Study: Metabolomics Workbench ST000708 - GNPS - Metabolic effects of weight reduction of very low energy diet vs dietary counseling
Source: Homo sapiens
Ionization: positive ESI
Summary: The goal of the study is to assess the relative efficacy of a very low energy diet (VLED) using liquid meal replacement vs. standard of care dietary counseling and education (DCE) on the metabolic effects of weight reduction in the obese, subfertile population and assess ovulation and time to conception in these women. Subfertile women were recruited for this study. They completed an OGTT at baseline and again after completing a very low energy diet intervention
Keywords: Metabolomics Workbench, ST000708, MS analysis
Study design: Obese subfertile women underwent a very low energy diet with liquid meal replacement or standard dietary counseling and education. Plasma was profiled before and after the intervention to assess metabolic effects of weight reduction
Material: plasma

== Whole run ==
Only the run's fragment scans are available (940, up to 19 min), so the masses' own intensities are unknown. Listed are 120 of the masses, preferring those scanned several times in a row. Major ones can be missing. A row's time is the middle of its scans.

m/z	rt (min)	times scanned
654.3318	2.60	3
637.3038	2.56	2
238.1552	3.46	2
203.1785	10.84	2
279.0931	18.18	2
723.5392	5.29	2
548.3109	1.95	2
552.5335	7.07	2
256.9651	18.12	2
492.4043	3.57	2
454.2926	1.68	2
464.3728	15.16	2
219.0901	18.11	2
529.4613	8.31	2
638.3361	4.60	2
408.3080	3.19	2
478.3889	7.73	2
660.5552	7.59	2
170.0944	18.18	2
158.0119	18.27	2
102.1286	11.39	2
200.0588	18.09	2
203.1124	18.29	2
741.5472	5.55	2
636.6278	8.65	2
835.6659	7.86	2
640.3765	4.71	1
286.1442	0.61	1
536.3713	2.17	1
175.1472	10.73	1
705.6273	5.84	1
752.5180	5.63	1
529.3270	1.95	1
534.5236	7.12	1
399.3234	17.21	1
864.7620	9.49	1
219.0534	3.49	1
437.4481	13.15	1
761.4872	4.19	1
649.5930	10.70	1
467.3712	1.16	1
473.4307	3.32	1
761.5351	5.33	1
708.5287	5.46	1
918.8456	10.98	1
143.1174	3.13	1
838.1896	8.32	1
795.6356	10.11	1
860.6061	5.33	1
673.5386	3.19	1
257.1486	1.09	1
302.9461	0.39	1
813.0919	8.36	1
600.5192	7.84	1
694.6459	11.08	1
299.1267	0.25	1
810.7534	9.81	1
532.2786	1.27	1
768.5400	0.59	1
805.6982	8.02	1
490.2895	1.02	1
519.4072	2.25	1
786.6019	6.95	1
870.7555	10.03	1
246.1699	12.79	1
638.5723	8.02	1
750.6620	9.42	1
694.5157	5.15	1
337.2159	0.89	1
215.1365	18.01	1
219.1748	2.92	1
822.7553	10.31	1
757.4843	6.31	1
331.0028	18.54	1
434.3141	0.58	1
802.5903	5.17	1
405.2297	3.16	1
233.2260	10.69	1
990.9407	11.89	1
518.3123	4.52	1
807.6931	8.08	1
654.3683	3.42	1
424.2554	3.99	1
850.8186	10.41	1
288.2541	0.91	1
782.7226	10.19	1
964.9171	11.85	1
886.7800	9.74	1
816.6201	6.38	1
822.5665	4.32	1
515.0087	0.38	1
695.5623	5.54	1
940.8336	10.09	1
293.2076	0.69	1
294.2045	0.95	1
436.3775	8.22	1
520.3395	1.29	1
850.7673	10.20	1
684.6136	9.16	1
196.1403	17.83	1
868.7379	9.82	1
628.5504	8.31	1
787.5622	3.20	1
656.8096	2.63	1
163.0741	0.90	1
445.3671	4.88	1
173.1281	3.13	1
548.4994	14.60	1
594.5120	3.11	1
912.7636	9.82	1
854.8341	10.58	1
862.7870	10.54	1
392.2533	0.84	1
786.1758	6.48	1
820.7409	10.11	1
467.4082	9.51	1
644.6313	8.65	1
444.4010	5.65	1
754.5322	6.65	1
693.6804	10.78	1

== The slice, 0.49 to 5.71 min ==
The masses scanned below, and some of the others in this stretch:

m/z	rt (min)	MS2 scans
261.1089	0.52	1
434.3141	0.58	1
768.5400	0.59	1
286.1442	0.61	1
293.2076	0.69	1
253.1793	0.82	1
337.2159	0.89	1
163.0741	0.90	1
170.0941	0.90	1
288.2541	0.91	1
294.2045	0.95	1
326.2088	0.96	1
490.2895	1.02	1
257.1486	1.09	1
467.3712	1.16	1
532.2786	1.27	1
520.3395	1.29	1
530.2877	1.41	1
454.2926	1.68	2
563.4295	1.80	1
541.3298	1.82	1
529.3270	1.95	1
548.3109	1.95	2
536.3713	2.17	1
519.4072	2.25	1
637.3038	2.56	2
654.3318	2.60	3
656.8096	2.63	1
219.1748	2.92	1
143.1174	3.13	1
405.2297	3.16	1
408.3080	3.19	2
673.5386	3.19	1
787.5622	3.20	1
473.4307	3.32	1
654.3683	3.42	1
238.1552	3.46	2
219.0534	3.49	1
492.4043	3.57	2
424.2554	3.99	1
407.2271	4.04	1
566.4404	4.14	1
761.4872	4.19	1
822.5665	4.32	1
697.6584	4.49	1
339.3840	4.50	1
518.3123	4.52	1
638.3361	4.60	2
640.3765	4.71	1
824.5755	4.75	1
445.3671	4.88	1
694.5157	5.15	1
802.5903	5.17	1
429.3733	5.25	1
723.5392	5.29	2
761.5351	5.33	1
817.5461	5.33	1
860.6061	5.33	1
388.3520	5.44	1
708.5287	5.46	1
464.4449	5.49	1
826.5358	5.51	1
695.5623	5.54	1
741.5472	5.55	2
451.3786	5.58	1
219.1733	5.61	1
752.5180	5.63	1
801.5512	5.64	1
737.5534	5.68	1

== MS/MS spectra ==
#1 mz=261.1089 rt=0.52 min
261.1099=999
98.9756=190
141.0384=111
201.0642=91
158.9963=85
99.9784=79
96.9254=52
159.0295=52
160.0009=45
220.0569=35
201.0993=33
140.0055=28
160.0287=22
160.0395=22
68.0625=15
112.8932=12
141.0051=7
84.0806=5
Ion formula C13H18NaO4+; adduct and structure open. This ion alone may not settle the call.

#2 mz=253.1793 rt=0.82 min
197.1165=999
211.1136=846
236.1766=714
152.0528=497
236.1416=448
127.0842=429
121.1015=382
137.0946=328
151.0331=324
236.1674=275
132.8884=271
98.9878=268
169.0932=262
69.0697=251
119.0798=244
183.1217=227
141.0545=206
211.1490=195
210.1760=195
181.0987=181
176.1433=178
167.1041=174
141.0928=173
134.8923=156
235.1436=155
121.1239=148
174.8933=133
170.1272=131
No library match. No confident formula. Losses from the precursor: C4H8 to 197.1165. Low-mass fragments fit 121.1015 C9H13+, 69.0697 C5H9+.

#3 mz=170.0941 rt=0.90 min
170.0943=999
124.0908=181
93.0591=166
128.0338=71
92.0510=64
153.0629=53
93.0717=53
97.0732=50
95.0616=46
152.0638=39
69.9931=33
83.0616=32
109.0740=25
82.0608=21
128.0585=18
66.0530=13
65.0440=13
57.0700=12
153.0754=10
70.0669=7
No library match. No confident formula. Losses from the precursor: C2H5NO2 to 95.0616. Low-mass fragments fit 57.0700 C4H9+.

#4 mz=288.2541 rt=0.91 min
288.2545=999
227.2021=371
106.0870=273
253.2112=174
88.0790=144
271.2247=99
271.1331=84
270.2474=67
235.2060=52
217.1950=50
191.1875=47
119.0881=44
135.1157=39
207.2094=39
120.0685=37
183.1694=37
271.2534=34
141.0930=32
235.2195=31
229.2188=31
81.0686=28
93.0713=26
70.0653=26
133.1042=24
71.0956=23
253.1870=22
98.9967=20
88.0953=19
[M+H]+ of C16H33NO3; a weak lead is Lauryl diethanolamide, CCCCCCCCCCCC(=O)N(CCO)CCO or something close to it. A better scan would help confirm this.
Assigned peaks: 70.0653 C4H8N+ | 106.0870 C4H12NO2+ | 207.2094 C15H27+ | 217.1950 C16H25+ | 227.2021 C14H27O2+ (loss of C2H7NO) | 235.2060 C16H27O+ (loss of 2 H2O + NH3) | 288.2545 C16H34NO3+ precursor

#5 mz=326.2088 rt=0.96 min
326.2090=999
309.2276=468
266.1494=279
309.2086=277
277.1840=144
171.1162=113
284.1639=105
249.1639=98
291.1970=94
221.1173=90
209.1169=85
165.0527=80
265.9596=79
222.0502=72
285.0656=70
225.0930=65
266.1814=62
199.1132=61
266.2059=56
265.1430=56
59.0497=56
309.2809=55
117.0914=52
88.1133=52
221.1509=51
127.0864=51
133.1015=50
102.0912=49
Elutes with scan 4, and the two masses fit one molecule, C16H33NO3, as [M+H]+ there and [M+K]+ here. Going by this scan only: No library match. No confident formula. Low-mass fragments fit 133.1015 C10H13+, 117.0914 C6H13O2+, 59.0497 C3H7O+.

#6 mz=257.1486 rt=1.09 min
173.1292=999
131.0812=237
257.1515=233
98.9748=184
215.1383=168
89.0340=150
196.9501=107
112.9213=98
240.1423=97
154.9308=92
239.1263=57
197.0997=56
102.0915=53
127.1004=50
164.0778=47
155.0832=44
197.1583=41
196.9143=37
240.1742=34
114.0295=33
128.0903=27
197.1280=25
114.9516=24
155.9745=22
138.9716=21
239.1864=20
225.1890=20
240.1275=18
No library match. Tentative formulas, best first: C12H21N2O4+, score 0.22. Losses from the precursor: C2H2O to 215.1383. Low-mass fragments fit 131.0812 C5H11N2O2+.

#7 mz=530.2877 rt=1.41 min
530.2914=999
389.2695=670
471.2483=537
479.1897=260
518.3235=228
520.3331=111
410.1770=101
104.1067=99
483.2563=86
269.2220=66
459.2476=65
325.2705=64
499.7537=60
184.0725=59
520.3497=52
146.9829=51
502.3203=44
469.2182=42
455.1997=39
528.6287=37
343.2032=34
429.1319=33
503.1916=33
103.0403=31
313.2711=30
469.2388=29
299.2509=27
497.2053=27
Ion formula probably C26H45NO8P+. Class: Glycerophospholipids.
Assigned peaks: 104.1067 C5H14NO+ | 184.0725 C5H15NO4P+ | 343.2032 C18H32O4P+ | 389.2695 C24H37O4+ | 459.2476 C23H40O7P+ (loss of C3H5NO) | 471.2483 C24H40O7P+ (loss of C2H5NO) | 530.2914 C26H45NO8P+ precursor

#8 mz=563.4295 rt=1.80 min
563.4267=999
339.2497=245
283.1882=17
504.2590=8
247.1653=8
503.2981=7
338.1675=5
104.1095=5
Ion formula probably C32H60NaO6+.
Assigned peaks: 283.1882 C14H28NaO4+ | 339.2497 C18H36NaO4+ | 563.4267 C32H60NaO6+ precursor

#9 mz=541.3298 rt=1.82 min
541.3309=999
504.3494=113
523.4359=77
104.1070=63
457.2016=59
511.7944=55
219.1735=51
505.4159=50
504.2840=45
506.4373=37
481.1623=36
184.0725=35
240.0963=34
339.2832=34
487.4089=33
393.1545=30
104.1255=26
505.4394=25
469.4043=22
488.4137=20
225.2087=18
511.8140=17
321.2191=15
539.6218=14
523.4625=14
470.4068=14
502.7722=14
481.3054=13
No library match. No confident formula. Low-mass fragments fit 104.1070 C5H14NO+.

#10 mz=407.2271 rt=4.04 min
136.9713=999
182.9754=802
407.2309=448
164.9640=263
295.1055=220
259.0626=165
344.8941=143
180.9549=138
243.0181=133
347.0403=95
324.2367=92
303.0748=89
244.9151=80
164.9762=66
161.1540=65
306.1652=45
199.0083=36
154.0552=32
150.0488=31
Ion formula probably C20H39O4S2+. This ion alone may not settle the call.

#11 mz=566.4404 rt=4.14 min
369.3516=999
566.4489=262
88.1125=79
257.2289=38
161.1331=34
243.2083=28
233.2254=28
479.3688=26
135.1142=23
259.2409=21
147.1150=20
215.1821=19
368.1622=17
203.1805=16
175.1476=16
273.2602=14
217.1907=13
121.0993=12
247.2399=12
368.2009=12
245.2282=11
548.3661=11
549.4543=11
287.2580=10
[M+NH4]+ of C33H56O6; a weak lead is cholesteryl galactoside, CC(C)CCCC(C)C1CCC2C3CC=C4CC(OC5OC(CO)C(O)C(O)C5O)CCC4(C)C3CCC12C or something close to it. Class: Steroids and steroid derivatives.
Assigned peaks: 369.3516 C27H45+

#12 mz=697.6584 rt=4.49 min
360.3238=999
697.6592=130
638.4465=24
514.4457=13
Ion formula probably C44H86N2NaO2+.

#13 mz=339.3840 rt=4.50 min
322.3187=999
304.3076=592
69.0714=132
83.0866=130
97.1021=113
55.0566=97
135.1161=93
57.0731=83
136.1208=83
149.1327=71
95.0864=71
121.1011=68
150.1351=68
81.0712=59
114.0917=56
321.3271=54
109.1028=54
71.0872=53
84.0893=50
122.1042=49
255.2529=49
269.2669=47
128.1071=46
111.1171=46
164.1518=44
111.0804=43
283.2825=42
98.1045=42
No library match. No confident formula. Low-mass fragments fit 121.1011 C9H13+, 97.1021 C7H13+, 95.0864 C7H11+, 83.0866 C6H11+.

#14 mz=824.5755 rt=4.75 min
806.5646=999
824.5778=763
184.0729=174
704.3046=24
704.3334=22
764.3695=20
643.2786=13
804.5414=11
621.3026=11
Ion formula probably C46H83NO9P+.
Assigned peaks: 184.0729 C5H15NO4P+ | 806.5646 C46H81NO8P+ (loss of H2O) | 824.5778 C46H83NO9P+ precursor

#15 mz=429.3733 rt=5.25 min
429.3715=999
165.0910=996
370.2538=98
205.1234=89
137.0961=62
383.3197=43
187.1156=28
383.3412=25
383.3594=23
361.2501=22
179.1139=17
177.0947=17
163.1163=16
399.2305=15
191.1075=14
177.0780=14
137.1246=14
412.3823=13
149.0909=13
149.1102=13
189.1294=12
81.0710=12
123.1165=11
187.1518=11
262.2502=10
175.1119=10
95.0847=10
Ion formula probably C29H49O2+. A better scan would help confirm this.
Assigned peaks: 137.0961 C9H13O+ | 165.0910 C10H13O2+ | 205.1234 C13H17O2+ | 429.3715 C29H49O2+ precursor

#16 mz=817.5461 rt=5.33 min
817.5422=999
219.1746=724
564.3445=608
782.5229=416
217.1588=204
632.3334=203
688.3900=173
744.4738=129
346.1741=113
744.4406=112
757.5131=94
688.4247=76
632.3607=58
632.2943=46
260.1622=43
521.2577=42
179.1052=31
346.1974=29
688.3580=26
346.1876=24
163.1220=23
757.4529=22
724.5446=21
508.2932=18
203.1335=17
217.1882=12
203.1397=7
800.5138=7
Ion formula probably C48H73N4O7+. Class: Benzene and substituted derivatives. A better scan would help confirm this.
Assigned peaks: 217.1588 C15H21O+ | 219.1746 C15H23O+ | 346.1974 C15H28N3O6+ | 564.3445 C33H46N3O5+ | 632.3334 C36H46N3O7+ | 632.3607 C38H50NO7+ | 744.4738 C45H64N2O7+• | 757.5131 C47H69N2O6+ (loss of CH4N2O) | 817.5422 C48H73N4O7+ precursor

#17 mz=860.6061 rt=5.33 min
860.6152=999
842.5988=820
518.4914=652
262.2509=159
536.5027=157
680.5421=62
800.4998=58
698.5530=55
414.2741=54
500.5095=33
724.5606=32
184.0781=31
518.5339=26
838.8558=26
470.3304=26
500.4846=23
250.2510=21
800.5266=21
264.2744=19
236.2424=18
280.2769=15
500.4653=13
A weak lead: Hex2Cer 34:2;O2, C46H85NO13, [M+H]+.
Assigned peaks: 518.4914 C34H64NO2+ | 536.5027 C34H66NO3+ | 698.5530 C40H76NO8+ | 842.5988 C46H84NO12+ (loss of H2O) | 860.6152 C46H86NO13+ precursor

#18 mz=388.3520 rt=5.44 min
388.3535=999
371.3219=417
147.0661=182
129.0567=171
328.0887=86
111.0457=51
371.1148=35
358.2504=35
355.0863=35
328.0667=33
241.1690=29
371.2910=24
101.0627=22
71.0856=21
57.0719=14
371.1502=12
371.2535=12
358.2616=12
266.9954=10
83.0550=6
Ion formula probably C24H47NNaO+. This ion alone may not settle the call.

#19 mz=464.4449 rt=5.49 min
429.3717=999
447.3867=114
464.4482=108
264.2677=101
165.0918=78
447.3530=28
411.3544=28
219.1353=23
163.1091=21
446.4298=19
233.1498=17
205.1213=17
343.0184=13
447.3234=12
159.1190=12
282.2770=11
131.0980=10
Ion formula C30H58NO2+; adduct and structure open. A better scan would help confirm this. Some main peaks are unassigned, so the spectrum may be mixed.

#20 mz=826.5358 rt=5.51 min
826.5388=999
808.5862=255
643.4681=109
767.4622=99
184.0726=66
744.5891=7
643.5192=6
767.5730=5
Ion formula C46H78NNaO8P+; adduct and structure open. Class: Glycerophospholipids.
Assigned peaks: 767.4622 C43H69NaO8P+ (loss of C3H9N) | 826.5388 C46H78NNaO8P+ precursor

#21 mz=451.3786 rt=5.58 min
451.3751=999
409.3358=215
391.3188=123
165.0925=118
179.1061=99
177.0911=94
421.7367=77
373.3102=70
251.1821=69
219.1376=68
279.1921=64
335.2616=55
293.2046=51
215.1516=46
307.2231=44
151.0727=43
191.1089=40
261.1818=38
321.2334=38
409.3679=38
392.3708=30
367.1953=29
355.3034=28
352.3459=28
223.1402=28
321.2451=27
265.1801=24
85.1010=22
Ion formula probably C28H51O4+.

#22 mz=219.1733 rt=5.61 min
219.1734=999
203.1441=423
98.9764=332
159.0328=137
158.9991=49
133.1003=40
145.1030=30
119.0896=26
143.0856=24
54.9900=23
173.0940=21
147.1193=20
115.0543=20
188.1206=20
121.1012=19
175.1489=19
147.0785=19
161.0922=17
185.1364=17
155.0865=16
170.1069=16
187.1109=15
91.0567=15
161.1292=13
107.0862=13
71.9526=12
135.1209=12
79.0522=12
Ion formula probably C15H23O+. A better scan would help confirm this.

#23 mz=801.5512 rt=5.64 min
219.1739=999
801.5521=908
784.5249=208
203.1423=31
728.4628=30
[M+NH4]+ of C48H69N3O6; best candidate, uncertain: Irganox 3114, CC(C)(C)c1cc(Cn2c(=O)n(Cc3cc(C(C)(C)C)c(O)c(C(C)(C)C)c3)c(=O)n(Cc3cc(C(C)(C)C)c(O)c(C(C)(C)C)c3)c2=O)cc(C(C)(C)C)c1O. Class: Benzene and substituted derivatives.
Possible structures for C48H69N3O6 [M+NH4]+ (probability): Irganox 3114, CC(C)(C)c1cc(Cn2c(=O)n(Cc3cc(C(C)(C)C)c(O)c(C(C)(C)C)c3)c(=O)n(Cc3cc(C(C)(C)C)c(O)c(C(C)(C)C)c3)c2=O)cc(C(C)(C)C)c1O, p=0.65 | not listed, p=0.35
Assigned peaks: 219.1739 C15H23O+ | 784.5249 C48H70N3O6+ (loss of NH3) | 801.5521 C48H73N4O6+ precursor

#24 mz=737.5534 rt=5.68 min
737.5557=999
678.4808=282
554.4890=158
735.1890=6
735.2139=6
C40H79N2NaO6P+; most likely C40H79N2O6P as [M+Na]+. No structure assigned.
Assigned peaks: 678.4808 C37H70NNaO6P+ (loss of C3H9N) | 737.5557 C40H79N2NaO6P+ precursor

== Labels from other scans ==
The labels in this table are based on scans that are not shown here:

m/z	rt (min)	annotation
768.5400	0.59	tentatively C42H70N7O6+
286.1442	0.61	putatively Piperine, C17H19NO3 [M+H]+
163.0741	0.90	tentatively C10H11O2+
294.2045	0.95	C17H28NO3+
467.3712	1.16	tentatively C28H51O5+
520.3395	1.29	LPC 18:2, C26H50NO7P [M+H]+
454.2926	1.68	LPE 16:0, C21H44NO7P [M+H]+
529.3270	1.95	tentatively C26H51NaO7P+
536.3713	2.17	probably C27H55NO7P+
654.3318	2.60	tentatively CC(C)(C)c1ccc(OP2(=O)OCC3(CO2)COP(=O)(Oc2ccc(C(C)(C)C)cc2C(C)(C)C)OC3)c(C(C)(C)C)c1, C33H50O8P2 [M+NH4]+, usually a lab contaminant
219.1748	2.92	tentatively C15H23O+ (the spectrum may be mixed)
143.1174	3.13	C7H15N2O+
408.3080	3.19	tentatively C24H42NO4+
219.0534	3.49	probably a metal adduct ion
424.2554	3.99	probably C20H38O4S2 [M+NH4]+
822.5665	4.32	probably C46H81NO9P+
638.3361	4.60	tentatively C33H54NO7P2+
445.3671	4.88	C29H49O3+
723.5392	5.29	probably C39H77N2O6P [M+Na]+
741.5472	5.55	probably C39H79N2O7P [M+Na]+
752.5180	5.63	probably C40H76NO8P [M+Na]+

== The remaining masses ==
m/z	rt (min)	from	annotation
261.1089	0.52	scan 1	probably C13H18NaO4+
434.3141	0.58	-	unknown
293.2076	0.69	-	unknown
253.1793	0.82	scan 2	unknown
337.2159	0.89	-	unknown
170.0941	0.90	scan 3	unknown
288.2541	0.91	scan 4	tentatively Lauryl diethanolamide or an isomer, C16H33NO3 [M+H]+, usually a lab contaminant
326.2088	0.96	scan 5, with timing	probably [M+K]+ of the molecule that gives 288.2541 (tentatively Lauryl diethanolamide or an isomer), usually a lab contaminant
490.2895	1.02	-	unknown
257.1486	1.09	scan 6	unknown
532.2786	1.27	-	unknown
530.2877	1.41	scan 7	tentatively C26H45NO8P+
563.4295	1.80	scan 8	tentatively C32H60NaO6+
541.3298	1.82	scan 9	unknown
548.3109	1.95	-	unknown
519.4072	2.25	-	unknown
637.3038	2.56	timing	probably [M+H]+ of the molecule that gives 654.3318 (C33H50O8P2), usually a lab contaminant
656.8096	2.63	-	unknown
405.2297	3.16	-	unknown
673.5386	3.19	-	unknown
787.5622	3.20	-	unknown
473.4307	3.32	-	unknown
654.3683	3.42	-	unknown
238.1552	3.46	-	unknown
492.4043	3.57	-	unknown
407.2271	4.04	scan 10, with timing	probably [M+H]+ of the molecule that gives 424.2554 (C20H38O4S2)
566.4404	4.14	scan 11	tentatively cholesteryl galactoside or an isomer, C33H56O6 [M+NH4]+
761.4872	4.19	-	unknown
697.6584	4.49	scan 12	tentatively C44H86N2NaO2+
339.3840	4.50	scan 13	unknown
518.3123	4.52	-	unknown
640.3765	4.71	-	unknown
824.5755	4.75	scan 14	tentatively C46H83NO9P+
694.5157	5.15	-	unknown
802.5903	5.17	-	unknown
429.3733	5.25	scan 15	tentatively C29H49O2+
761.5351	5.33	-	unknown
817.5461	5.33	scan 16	tentatively C48H73N4O7+
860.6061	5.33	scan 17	tentatively Hex2Cer 34:2;O2, C46H85NO13 [M+H]+
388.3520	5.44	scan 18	tentatively C24H47NNaO+
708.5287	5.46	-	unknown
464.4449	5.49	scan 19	probably C30H58NO2+ (the spectrum may be mixed)
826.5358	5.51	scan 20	C46H78NNaO8P+
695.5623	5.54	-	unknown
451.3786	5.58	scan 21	tentatively C28H51O4+
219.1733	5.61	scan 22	tentatively C15H23O+
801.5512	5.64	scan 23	tentatively Irganox 3114, C48H69N3O6 [M+NH4]+, usually a lab contaminant
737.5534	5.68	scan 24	probably C40H79N2O6P [M+Na]+

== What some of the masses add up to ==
- At 0.91 min, 2 masses probably come from one molecule, tentatively Lauryl diethanolamide or an isomer (C16H33NO3), usually a lab contaminant: 288.2541 [M+H]+ and 326.2088 [M+K]+.
- At 2.60 min, 2 masses probably come from one molecule, tentatively CC(C)(C)c1ccc(OP2(=O)OCC3(CO2)COP(=O)(Oc2ccc(C(C)(C)C)cc2C(C)(C)C)OC3)c(C(C)(C)C)c1 (C33H50O8P2), usually a lab contaminant: 654.3318 [M+NH4]+ and 637.3038 [M+H]+.
- At 3.99 min, 2 masses probably come from one molecule, C20H38O4S2: 424.2554 [M+NH4]+ and 407.2271 [M+H]+.